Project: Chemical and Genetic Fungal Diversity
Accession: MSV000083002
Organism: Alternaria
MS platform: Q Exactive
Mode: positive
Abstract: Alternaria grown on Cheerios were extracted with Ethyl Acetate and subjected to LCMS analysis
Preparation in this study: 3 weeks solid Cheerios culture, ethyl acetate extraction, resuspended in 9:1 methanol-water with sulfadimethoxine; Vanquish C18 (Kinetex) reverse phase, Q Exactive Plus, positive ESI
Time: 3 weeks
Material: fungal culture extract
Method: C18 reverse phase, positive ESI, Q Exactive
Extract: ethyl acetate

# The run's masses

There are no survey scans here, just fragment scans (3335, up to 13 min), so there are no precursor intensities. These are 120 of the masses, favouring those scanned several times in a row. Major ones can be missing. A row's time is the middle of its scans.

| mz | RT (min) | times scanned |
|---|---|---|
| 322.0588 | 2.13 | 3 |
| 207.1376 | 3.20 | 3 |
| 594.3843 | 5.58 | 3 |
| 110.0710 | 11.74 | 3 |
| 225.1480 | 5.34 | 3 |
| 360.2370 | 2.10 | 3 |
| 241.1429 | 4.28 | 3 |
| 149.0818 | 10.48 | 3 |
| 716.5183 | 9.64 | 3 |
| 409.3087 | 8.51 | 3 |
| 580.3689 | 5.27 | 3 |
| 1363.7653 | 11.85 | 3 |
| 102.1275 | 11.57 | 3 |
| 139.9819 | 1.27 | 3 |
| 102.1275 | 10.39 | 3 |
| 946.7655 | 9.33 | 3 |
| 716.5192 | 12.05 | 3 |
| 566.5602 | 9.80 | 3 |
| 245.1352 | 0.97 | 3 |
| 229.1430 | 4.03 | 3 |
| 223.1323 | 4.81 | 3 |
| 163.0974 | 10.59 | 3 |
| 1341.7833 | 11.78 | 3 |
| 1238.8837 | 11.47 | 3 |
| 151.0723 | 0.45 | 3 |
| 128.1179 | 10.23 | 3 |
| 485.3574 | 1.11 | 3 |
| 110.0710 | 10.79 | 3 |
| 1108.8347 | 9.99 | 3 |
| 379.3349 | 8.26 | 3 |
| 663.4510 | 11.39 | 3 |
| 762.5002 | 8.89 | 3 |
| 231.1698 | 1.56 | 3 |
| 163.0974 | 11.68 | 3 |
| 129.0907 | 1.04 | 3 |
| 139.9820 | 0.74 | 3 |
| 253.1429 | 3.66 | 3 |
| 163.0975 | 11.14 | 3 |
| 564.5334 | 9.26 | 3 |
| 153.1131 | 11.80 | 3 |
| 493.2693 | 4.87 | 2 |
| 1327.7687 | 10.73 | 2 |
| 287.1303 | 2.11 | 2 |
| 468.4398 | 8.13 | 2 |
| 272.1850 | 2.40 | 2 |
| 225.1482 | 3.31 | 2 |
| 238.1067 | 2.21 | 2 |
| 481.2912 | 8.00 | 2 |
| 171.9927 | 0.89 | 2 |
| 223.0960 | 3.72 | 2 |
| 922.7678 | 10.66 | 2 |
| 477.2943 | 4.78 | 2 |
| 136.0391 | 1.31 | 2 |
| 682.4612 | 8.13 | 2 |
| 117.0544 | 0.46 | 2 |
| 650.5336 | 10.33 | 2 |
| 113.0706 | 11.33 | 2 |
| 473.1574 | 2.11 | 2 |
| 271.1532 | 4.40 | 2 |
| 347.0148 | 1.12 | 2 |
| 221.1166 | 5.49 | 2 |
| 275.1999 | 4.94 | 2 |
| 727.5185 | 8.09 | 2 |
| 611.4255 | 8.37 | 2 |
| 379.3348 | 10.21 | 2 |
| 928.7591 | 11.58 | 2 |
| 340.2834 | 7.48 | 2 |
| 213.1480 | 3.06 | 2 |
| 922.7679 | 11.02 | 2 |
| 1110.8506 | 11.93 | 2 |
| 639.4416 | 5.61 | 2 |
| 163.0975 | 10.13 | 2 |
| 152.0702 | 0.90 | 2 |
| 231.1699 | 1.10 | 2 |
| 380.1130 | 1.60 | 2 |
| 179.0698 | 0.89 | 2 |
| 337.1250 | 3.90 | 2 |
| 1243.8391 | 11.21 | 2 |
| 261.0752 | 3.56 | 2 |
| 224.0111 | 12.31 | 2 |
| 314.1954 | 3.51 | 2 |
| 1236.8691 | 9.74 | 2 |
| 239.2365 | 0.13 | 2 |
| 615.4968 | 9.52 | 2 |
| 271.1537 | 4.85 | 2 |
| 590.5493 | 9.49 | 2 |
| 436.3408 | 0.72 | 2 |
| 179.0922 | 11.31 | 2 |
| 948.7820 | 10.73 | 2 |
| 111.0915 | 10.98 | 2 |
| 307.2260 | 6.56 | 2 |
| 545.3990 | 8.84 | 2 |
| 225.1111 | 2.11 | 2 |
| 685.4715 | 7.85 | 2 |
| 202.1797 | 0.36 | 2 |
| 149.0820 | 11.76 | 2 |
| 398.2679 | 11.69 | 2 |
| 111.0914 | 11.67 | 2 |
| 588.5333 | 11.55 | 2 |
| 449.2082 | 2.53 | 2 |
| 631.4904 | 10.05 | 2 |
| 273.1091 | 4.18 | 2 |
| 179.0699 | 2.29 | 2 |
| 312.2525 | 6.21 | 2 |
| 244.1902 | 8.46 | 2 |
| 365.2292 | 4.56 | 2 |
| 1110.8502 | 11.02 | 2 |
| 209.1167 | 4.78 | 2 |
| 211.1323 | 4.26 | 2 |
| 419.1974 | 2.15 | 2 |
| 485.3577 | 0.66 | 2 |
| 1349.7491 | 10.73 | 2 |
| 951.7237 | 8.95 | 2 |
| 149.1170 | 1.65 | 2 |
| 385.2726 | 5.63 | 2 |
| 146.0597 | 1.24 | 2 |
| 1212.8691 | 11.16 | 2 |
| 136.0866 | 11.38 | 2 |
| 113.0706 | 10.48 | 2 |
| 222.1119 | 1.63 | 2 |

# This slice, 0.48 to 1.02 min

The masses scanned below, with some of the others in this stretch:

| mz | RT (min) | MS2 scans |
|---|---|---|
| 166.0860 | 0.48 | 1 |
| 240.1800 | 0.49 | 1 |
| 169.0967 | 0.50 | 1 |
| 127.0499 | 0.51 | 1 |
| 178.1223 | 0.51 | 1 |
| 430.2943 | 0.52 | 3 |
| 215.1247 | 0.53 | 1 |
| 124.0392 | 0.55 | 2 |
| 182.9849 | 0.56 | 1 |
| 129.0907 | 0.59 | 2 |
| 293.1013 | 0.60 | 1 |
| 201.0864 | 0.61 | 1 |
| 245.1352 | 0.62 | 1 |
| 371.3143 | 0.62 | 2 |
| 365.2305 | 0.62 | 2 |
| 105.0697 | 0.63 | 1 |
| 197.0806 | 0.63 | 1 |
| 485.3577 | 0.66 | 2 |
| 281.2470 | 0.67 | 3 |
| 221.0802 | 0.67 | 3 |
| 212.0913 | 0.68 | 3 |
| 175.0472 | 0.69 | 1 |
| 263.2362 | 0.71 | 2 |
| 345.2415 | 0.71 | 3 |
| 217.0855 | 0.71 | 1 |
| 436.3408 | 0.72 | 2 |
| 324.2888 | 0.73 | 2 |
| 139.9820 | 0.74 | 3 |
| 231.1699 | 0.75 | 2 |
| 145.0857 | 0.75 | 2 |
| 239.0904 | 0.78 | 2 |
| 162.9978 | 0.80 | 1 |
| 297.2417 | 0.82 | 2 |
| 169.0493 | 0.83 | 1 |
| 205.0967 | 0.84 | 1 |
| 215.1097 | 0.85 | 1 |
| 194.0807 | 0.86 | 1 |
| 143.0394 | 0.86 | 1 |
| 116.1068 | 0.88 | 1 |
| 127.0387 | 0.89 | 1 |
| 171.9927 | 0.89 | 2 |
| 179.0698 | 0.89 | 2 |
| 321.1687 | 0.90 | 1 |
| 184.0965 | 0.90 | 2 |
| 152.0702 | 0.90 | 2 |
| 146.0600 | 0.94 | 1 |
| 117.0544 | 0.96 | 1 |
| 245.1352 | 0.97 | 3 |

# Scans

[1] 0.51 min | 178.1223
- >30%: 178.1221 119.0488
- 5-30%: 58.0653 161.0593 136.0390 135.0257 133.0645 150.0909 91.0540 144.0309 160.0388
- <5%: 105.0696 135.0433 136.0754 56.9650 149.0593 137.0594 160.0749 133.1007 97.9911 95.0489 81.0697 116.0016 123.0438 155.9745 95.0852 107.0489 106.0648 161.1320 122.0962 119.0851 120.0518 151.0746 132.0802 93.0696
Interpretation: The ion is C11H16NO+.
Assigned peaks: 58.0653: C3H8N+; 81.0697: C6H9+ loss of C5H7NO; 91.0540: C7H7+ loss of C4H9NO; 93.0696: C7H9+ loss of C4H7NO; 95.0489: C6H7O+ loss of C5H9N; 95.0852: C7H11+ loss of C4H5NO; 105.0696: C8H9+ loss of C3H7NO; 106.0648: C7H8N+ loss of C4H8O; 107.0489: C7H7O+ loss of C4H9N; 119.0488: C8H7O+ loss of C3H9N; 119.0851: C9H11+ loss of C2H5NO; 122.0962: C8H12N+ loss of C3H4O; 132.0802: C9H10N+ loss of C2H6O; 133.0645: C9H9O+ loss of C2H7N; 133.1007: C10H13+ loss of CH3NO; 136.0754: C8H10NO+ loss of C3H6; 150.0909: C9H12NO+ loss of C2H4; 178.1221: precursor
Structure candidates for C11H16NO [M]+, most likely first: (2-formylphenyl)methyl-trimethylazanium, C[N+](C)(C)Cc1ccccc1C=O: 0.25; trimethyl(phenacyl)azanium, C[N+](C)(C)CC(=O)c1ccccc1: 0.04; (3-formylphenyl)methyl-trimethylazanium, C[N+](C)(C)Cc1cccc(C=O)c1: 0.03; not listed: 0.68

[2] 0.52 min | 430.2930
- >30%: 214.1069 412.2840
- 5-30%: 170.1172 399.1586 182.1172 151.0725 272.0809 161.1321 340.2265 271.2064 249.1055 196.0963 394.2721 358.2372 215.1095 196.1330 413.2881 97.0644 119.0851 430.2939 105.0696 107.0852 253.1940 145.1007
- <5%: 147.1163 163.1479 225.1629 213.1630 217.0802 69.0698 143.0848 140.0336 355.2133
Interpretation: C26H39NO4, [M+H]+: CCC(C)c1c(O)c(C(=O)C2C3C(C)CC(C)CC3C=CC2C2(C)OC2C)c(O)n1C or an isomer (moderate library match).
Assigned peaks: 69.0698: C5H9+; 97.0644: C6H9O+; 105.0696: C8H9+; 107.0852: C8H11+; 119.0851: C9H11+; 140.0336: C6H6NO3+; 143.0848: C11H11+; 145.1007: C11H13+; 147.1163: C11H15+; 161.1321: C12H17+; 163.1479: C12H19+; 170.1172: C9H16NO2+; 182.1172: C10H16NO2+; 196.0963: C10H14NO3+; 196.1330: C11H18NO2+; 213.1630: C16H21+; 214.1069: C10H16NO4+; 225.1629: C17H21+; 340.2265: C22H30NO2+ loss of C4H10O2; 358.2372: C22H32NO3+ loss of C4H8O; 394.2721: C26H36NO2+ loss of 2 H2O; 412.2840: C26H38NO3+ loss of H2O; 430.2939: precursor

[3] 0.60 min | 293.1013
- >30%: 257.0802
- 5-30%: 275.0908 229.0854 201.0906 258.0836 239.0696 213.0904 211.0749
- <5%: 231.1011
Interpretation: Altenuene, C15H16O6, [M+H]+, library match (level 2). SMILES COc1cc(O)c2c(c1)C1=CC(O)C(O)CC1(C)OC2=O. Belongs to Organoheterocyclic compounds > Benzopyrans.
Assigned peaks: 201.0906: C13H13O2+ loss of C2H4O4; 211.0749: C14H11O2+; 213.0904: C14H13O2+ loss of CH4O4; 229.0854: C14H13O3+ loss of CH2O2 + H2O; 231.1011: C14H15O3+ loss of CH2O3; 239.0696: C15H11O3+ loss of 3 H2O; 257.0802: C15H13O4+ loss of 2 H2O; 275.0908: C15H15O5+ loss of H2O

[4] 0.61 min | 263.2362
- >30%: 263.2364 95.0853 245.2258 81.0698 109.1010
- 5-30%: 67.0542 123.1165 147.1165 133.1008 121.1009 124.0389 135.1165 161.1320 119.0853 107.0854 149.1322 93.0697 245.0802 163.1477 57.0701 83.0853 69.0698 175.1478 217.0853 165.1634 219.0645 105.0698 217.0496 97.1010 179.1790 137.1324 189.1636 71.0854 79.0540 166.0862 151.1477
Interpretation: The ion is C18H31O+. Class: Fatty Acyls.
Assigned peaks: 57.0701: C4H9+; 67.0542: C5H7+; 69.0698: C5H9+; 71.0854: C5H11+; 79.0540: C6H7+; 81.0698: C6H9+; 83.0853: C6H11+; 93.0697: C7H9+; 95.0853: C7H11+; 97.1010: C7H13+; 105.0698: C8H9+; 107.0854: C8H11+; 109.1010: C8H13+; 119.0853: C9H11+; 121.1009: C9H13+; 123.1165: C9H15+; 133.1008: C10H13+; 135.1165: C10H15+; 137.1324: C10H17+; 147.1165: C11H15+; 149.1322: C11H17+; 151.1477: C11H19+; 161.1320: C12H17+; 163.1477: C12H19+; 165.1634: C12H21+ loss of C6H10O; 175.1478: C13H19+ loss of C5H12O; 179.1790: C13H23+ loss of C5H8O; 189.1636: C14H21+ loss of C4H10O; 245.2258: C18H29+ loss of H2O; 263.2364: precursor

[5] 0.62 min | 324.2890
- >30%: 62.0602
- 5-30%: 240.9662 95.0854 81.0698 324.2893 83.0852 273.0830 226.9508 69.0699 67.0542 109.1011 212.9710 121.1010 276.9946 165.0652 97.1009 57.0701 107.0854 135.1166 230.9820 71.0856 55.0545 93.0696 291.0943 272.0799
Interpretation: Lipid: NAE 18:2 (C20H37NO2, [M+H]+).
Assigned peaks: 55.0545: C4H7+; 57.0701: C4H9+; 62.0602: C2H8NO+; 67.0542: C5H7+; 69.0699: C5H9+; 71.0856: C5H11+; 81.0698: C6H9+; 83.0852: C6H11+; 93.0696: C7H9+; 95.0854: C7H11+; 97.1009: C7H13+; 107.0854: C8H11+; 109.1011: C8H13+; 121.1010: C9H13+; 135.1166: C10H15+; 324.2893: precursor

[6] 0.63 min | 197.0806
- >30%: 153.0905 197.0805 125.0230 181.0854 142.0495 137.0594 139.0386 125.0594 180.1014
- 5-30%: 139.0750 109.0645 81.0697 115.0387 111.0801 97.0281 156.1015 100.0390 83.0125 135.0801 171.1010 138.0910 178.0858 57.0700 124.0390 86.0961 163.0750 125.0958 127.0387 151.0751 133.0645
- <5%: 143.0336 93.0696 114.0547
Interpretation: The ion is C10H13O4+.
Assigned peaks: 57.0700: C4H9+; 81.0697: C6H9+; 83.0125: C4H3O2+; 93.0696: C7H9+; 97.0281: C5H5O2+; 109.0645: C7H9O+ loss of C3H4O3; 111.0801: C7H11O+ loss of C3H2O3; 115.0387: C5H7O3+ loss of C5H6O; 125.0230: C6H5O3+ loss of C4H8O; 125.0594: C7H9O2+ loss of C3H4O2; 125.0958: C8H13O+ loss of C2O3; 127.0387: C6H7O3+ loss of C4H6O; 133.0645: C9H9O+ loss of CH2O2 + H2O; 135.0801: C9H11O+ loss of CH2O3; 137.0594: C8H9O2+ loss of C2H4O2; 139.0386: C7H7O3+ loss of C3H6O; 139.0750: C8H11O2+ loss of C2H2O2; 143.0336: C6H7O4+ loss of C4H6; 151.0751: C9H11O2+ loss of CH2O2; 153.0905: C9H13O2+ loss of CO2; 197.0805: precursor

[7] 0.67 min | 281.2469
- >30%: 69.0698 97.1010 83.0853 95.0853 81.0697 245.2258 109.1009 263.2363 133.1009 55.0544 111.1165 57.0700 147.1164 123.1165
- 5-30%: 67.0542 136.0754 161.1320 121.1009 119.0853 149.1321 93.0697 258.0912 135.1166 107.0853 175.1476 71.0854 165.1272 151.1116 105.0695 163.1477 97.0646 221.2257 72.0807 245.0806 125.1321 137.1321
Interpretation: The ion is C18H33O2+.
Assigned peaks: 55.0544: C4H7+; 57.0700: C4H9+; 67.0542: C5H7+; 69.0698: C5H9+; 71.0854: C5H11+; 81.0697: C6H9+; 83.0853: C6H11+; 93.0697: C7H9+; 95.0853: C7H11+; 97.0646: C6H9O+; 97.1010: C7H13+; 105.0695: C8H9+; 107.0853: C8H11+; 109.1009: C8H13+; 111.1165: C8H15+; 119.0853: C9H11+; 121.1009: C9H13+; 123.1165: C9H15+; 125.1321: C9H17+; 133.1009: C10H13+; 135.1166: C10H15+; 137.1321: C10H17+; 147.1164: C11H15+; 149.1321: C11H17+; 151.1116: C10H15O+; 163.1477: C12H19+; 165.1272: C11H17O+; 221.2257: C16H29+ loss of C2H4O2; 245.2258: C18H29+ loss of 2 H2O; 263.2363: C18H31O+ loss of H2O

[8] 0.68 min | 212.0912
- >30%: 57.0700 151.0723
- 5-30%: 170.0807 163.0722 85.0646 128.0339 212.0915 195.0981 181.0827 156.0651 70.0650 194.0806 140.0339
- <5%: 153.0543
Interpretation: The ion is C10H14NO4+.
Assigned peaks: 57.0700: C4H9+; 70.0650: C4H8N+; 85.0646: C5H9O+; 128.0339: C5H6NO3+ loss of C5H8O; 140.0339: C6H6NO3+ loss of C4H8O; 153.0543: C8H9O3+ loss of C2H5NO; 156.0651: C7H10NO3+ loss of C3H4O; 170.0807: C8H12NO3+ loss of C2H2O; 194.0806: C10H12NO3+ loss of H2O; 212.0915: precursor

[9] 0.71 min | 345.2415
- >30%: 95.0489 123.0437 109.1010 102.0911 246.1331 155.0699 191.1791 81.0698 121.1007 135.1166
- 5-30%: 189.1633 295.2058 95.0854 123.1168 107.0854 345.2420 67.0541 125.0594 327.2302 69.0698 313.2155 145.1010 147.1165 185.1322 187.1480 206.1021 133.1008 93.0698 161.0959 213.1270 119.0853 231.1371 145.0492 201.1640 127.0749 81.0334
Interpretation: The ion is C22H33O3+. Class: Prenol lipids.
Assigned peaks: 67.0541: C5H7+; 69.0698: C5H9+; 81.0334: C5H5O+; 81.0698: C6H9+; 93.0698: C7H9+; 95.0489: C6H7O+; 95.0854: C7H11+; 107.0854: C8H11+; 109.1010: C8H13+; 119.0853: C9H11+; 121.1007: C9H13+; 123.0437: C7H7O2+; 123.1168: C9H15+; 125.0594: C7H9O2+; 127.0749: C7H11O2+; 133.1008: C10H13+; 135.1166: C10H15+; 145.1010: C11H13+; 147.1165: C11H15+; 155.0699: C8H11O3+; 161.0959: C11H13O+; 185.1322: C14H17+; 187.1480: C14H19+; 189.1633: C14H21+; 191.1791: C14H23+; 201.1640: C15H21+; 213.1270: C15H17O+; 231.1371: C15H19O2+; 295.2058: C21H27O+; 313.2155: C21H29O2+ loss of CH4O; 327.2302: C22H31O2+ loss of H2O; 345.2420: precursor

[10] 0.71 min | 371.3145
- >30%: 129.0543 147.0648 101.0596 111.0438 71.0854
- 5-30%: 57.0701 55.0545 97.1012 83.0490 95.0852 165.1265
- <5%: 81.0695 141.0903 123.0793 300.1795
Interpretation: Level 2: Di(2-ethylhexyl) adipate | C22H42O4 | [M+H]+ | CCCCC(CC)COC(=O)CCCCC(=O)OCC(CC)CCCC. Compound class: Lipids and lipid-like molecules / Fatty Acyls.
Assigned peaks: 55.0545: C4H7+; 57.0701: C4H9+ (piece *CCCC); 71.0854: C5H11+; 83.0490: C5H7O+; 101.0596: C5H9O2+; 111.0438: C6H7O2+; 129.0543: C6H9O3+; 147.0648: C6H11O4+

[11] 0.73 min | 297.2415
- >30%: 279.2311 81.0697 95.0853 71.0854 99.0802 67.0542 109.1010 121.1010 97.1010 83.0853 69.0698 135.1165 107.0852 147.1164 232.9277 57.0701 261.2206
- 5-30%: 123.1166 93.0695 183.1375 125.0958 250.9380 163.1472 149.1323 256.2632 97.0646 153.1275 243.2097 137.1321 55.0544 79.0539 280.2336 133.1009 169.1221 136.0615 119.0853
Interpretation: The ion is C18H33O3+.
Assigned peaks: 55.0544: C4H7+; 57.0701: C4H9+; 67.0542: C5H7+; 69.0698: C5H9+; 71.0854: C5H11+; 79.0539: C6H7+; 81.0697: C6H9+; 83.0853: C6H11+; 93.0695: C7H9+; 95.0853: C7H11+; 97.0646: C6H9O+; 97.1010: C7H13+; 99.0802: C6H11O+; 107.0852: C8H11+; 109.1010: C8H13+; 119.0853: C9H11+; 121.1010: C9H13+; 123.1166: C9H15+; 125.0958: C8H13O+; 133.1009: C10H13+; 135.1165: C10H15+; 137.1321: C10H17+; 147.1164: C11H15+; 149.1323: C11H17+; 153.1275: C10H17O+; 163.1472: C12H19+; 169.1221: C10H17O2+; 183.1375: C11H19O2+; 243.2097: C18H27+ loss of 3 H2O; 261.2206: C18H29O+ loss of 2 H2O; 279.2311: C18H31O2+ loss of H2O

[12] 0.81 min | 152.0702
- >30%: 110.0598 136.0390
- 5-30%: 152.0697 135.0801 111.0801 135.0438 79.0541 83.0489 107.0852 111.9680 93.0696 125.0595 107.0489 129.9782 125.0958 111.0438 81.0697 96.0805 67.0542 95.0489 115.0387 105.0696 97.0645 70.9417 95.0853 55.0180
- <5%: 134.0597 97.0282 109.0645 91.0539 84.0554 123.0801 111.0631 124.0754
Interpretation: The ion is C8H10NO2+.
Assigned peaks: 55.0180: C3H3O+ loss of C5H7NO; 67.0542: C5H7+ loss of C3H3NO2; 79.0541: C6H7+ loss of C2H3NO2; 81.0697: C6H9+ loss of C2HNO2; 83.0489: C5H7O+ loss of C3H3NO; 91.0539: C7H7+ loss of CH3NO2; 93.0696: C7H9+ loss of CHNO2; 95.0489: C6H7O+ loss of C2H3NO; 96.0805: C6H10N+ loss of C2O2; 97.0282: C5H5O2+ loss of C3H5N; 97.0645: C6H9O+ loss of C2HNO; 107.0489: C7H7O+ loss of CH3NO; 109.0645: C7H9O+ loss of HNCO; 110.0598: C6H8NO+ loss of C2H2O; 111.0438: C6H7O2+ loss of C2H3N; 124.0754: C7H10NO+ loss of CO; 125.0595: C7H9O2+ loss of HCN; 134.0597: C8H8NO+ loss of H2O; 135.0438: C8H7O2+ loss of NH3; 136.0390: C7H6NO2+ loss of CH4; 152.0697: precursor

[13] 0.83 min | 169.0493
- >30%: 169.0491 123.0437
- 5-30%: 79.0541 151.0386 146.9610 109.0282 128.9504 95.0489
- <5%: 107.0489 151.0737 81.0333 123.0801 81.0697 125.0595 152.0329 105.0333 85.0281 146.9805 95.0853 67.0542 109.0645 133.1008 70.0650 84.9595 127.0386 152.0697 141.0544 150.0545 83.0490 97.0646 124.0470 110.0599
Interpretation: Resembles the [M+H]+ spectrum of 2-(hydroxymethyl)benzoic acid (O=C(O)c1ccccc1CO, m/z 153.0546); the precursor differs by +O. (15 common, 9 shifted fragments) Ion C8H9O4+, neutral C8H8O4. The scaffold is a hypothesis.
Assigned peaks: 67.0542: C5H7+; 79.0541: C6H7+ loss of C2H2O4; 81.0333: C5H5O+ loss of C3H4O3; 81.0697: C6H9+ loss of C2O4; 83.0490: C5H7O+ loss of C3H2O3; 85.0281: C4H5O2+ loss of C4H4O2; 95.0489: C6H7O+ loss of C2H2O3; 97.0646: C6H9O+ loss of C2O3; 107.0489: C7H7O+ loss of CH2O3; 109.0282: C6H5O2+ loss of C2H4O2; 123.0437: C7H7O2+ loss of CH2O2; 125.0595: C7H9O2+ loss of CO2; 127.0386: C6H7O3+ loss of C2H2O; 141.0544: C7H9O3+ loss of CO; 151.0386: C8H7O3+ loss of H2O; 169.0491: precursor

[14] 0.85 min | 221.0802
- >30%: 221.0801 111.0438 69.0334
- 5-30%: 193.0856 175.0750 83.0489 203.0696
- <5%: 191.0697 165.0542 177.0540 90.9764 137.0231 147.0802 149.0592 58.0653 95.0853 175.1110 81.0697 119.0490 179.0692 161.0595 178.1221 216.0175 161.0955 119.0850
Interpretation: The ion is C12H13O4+.
Assigned peaks: 69.0334: C4H5O+; 81.0697: C6H9+; 83.0489: C5H7O+; 111.0438: C6H7O2+; 119.0490: C8H7O+; 119.0850: C9H11+; 137.0231: C7H5O3+ loss of C5H8O; 147.0802: C10H11O+ loss of C2H2O3; 149.0592: C9H9O2+ loss of C3H4O2; 161.0595: C10H9O2+ loss of C2H4O2; 165.0542: C9H9O3+ loss of C3H4O; 175.0750: C11H11O2+ loss of CH2O2; 177.0540: C10H9O3+ loss of C2H4O; 179.0692: C10H11O3+ loss of C2H2O; 191.0697: C11H11O3+ loss of CH2O; 193.0856: C11H13O3+ loss of CO; 203.0696: C12H11O3+ loss of H2O; 221.0801: precursor

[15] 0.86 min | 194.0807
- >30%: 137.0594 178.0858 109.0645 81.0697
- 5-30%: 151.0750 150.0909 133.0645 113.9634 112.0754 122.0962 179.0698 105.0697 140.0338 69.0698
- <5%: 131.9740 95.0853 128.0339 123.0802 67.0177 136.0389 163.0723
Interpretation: The ion is C10H12NO3+.
Assigned peaks: 67.0177: C4H3O+; 69.0698: C5H9+; 81.0697: C6H9+; 95.0853: C7H11+ loss of C3HNO3; 105.0697: C8H9+ loss of C2H3NO3; 109.0645: C7H9O+ loss of C3H3NO2; 112.0754: C6H10NO+ loss of C4H2O2; 122.0962: C8H12N+ loss of C2O3; 123.0802: C8H11O+ loss of C2HNO2; 128.0339: C5H6NO3+ loss of C5H6; 133.0645: C9H9O+ loss of CH3NO2; 136.0389: C7H6NO2+ loss of C3H6O; 137.0594: C8H9O2+ loss of C2H3NO; 140.0338: C6H6NO3+ loss of C4H6; 150.0909: C9H12NO+ loss of CO2; 151.0750: C9H11O2+ loss of HNCO

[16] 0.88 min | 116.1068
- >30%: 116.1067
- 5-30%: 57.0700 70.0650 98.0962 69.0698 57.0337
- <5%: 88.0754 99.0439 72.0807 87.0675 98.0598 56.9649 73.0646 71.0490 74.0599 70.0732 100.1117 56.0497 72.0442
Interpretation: The ion is C6H14NO+.
Assigned peaks: 56.0497: C3H6N+ loss of C3H8O; 57.0337: C3H5O+ loss of C3H9N; 57.0700: C4H9+ loss of C2H5NO; 69.0698: C5H9+ loss of CH5NO; 70.0650: C4H8N+ loss of C2H6O; 71.0490: C4H7O+ loss of C2H7N; 72.0442: C3H6NO+ loss of C3H8; 72.0807: C4H10N+ loss of C2H4O; 73.0646: C4H9O+ loss of C2H5N; 74.0599: C3H8NO+ loss of C3H6; 88.0754: C4H10NO+ loss of C2H4; 98.0962: C6H12N+ loss of H2O; 116.1067: precursor

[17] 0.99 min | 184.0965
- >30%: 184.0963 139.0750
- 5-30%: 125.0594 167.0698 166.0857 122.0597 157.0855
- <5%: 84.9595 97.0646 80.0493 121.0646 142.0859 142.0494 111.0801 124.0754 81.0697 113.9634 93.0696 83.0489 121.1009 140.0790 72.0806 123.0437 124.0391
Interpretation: C9H14NO3+; most likely C9H13NO3 as [M+H]+. No structure assigned.
Assigned peaks: 72.0806: C4H10N+; 80.0493: C5H6N+; 81.0697: C6H9+; 83.0489: C5H7O+; 93.0696: C7H9+ loss of C2H5NO3; 97.0646: C6H9O+ loss of C3H5NO2; 111.0801: C7H11O+ loss of C2H3NO2; 121.0646: C8H9O+ loss of CH5NO2; 122.0597: C7H8NO+ loss of C2H6O2; 123.0437: C7H7O2+ loss of C2H7NO; 124.0391: C6H6NO2+ loss of C3H8O; 124.0754: C7H10NO+ loss of C2H4O2; 125.0594: C7H9O2+ loss of C2H5NO; 139.0750: C8H11O2+ loss of CH3NO; 142.0494: C6H8NO3+ loss of C3H6; 142.0859: C7H12NO2+ loss of C2H2O; 157.0855: C8H13O3+ loss of HCN; 166.0857: C9H12NO2+ loss of H2O; 167.0698: C9H11O3+ loss of NH3; 184.0963: precursor
Structure candidates for C9H13NO3 [M+H]+, most likely first: 3-Aipta, CC(=O)C1=C(O)C(C(C)C)NC1=O: 0.15; not listed: 0.85

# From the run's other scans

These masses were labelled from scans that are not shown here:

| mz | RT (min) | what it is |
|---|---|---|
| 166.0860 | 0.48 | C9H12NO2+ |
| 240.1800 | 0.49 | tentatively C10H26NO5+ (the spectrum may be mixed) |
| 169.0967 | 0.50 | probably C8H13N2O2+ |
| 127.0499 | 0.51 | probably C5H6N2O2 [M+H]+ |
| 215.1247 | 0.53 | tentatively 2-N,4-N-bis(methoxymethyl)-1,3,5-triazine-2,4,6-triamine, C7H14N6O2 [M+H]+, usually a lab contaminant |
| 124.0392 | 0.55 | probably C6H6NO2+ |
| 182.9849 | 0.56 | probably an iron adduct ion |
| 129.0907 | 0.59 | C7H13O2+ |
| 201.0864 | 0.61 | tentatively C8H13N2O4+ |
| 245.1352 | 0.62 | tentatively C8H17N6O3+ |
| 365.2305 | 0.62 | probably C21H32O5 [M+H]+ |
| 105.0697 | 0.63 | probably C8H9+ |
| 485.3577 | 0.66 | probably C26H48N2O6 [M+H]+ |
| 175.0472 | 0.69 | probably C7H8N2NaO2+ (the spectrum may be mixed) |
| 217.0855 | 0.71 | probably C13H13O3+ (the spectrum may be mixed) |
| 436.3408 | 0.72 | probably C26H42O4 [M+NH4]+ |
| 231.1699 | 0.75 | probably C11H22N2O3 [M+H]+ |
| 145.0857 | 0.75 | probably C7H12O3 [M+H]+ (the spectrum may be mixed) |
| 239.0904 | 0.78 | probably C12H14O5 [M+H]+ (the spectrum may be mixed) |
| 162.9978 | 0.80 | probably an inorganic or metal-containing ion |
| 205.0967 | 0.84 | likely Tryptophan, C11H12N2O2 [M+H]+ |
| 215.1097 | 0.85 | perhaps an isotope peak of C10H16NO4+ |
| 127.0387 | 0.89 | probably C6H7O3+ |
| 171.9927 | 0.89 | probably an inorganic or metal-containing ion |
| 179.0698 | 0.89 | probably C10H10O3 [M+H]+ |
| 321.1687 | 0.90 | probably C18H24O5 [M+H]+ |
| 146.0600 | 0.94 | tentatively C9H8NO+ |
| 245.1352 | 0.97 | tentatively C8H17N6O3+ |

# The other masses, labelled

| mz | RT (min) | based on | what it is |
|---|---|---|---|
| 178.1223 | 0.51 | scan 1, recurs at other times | C11H16NO+ (perhaps background, or a peak's tail) |
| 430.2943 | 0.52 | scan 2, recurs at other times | tentatively CCC(C)c1c(O)c(C(=O)C2C3C(C)CC(C)CC3C=CC2C2(C)OC2C)c(O)n1C or an isomer, C26H39NO4 [M+H]+ (perhaps background, or a peak's tail) |
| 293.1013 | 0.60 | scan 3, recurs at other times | putatively Altenuene, C15H16O6 [M+H]+ (perhaps background, or a peak's tail) |
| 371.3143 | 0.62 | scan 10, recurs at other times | putatively Di(2-ethylhexyl) adipate, C22H42O4 [M+H]+, usually a lab contaminant (perhaps background, or a peak's tail) |
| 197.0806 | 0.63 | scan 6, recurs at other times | C10H13O4+ (perhaps background, or a peak's tail) |
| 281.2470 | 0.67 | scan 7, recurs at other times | C18H33O2+ (perhaps background, or a peak's tail) |
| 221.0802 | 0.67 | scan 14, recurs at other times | C12H13O4+ (perhaps background, or a peak's tail) |
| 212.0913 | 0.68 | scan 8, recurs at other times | C10H14NO4+ (perhaps background, or a peak's tail) |
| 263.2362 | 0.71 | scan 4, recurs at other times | C18H31O+ (perhaps background, or a peak's tail) |
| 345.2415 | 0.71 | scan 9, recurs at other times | C22H33O3+ (perhaps background, or a peak's tail) |
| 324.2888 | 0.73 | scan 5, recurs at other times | NAE 18:2, C20H37NO2 [M+H]+ (perhaps background, or a peak's tail) |
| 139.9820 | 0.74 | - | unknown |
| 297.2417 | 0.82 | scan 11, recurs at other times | C18H33O3+ (perhaps background, or a peak's tail) |
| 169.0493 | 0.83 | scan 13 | probably C8H8O4 [M+H]+ |
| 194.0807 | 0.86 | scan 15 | C10H12NO3+ |
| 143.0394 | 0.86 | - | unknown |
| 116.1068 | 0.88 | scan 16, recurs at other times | C6H14NO+ (perhaps background, or a peak's tail) |
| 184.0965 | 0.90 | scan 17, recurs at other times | probably C9H13NO3 [M+H]+ (perhaps background, or a peak's tail) |
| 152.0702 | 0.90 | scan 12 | C8H10NO2+ |
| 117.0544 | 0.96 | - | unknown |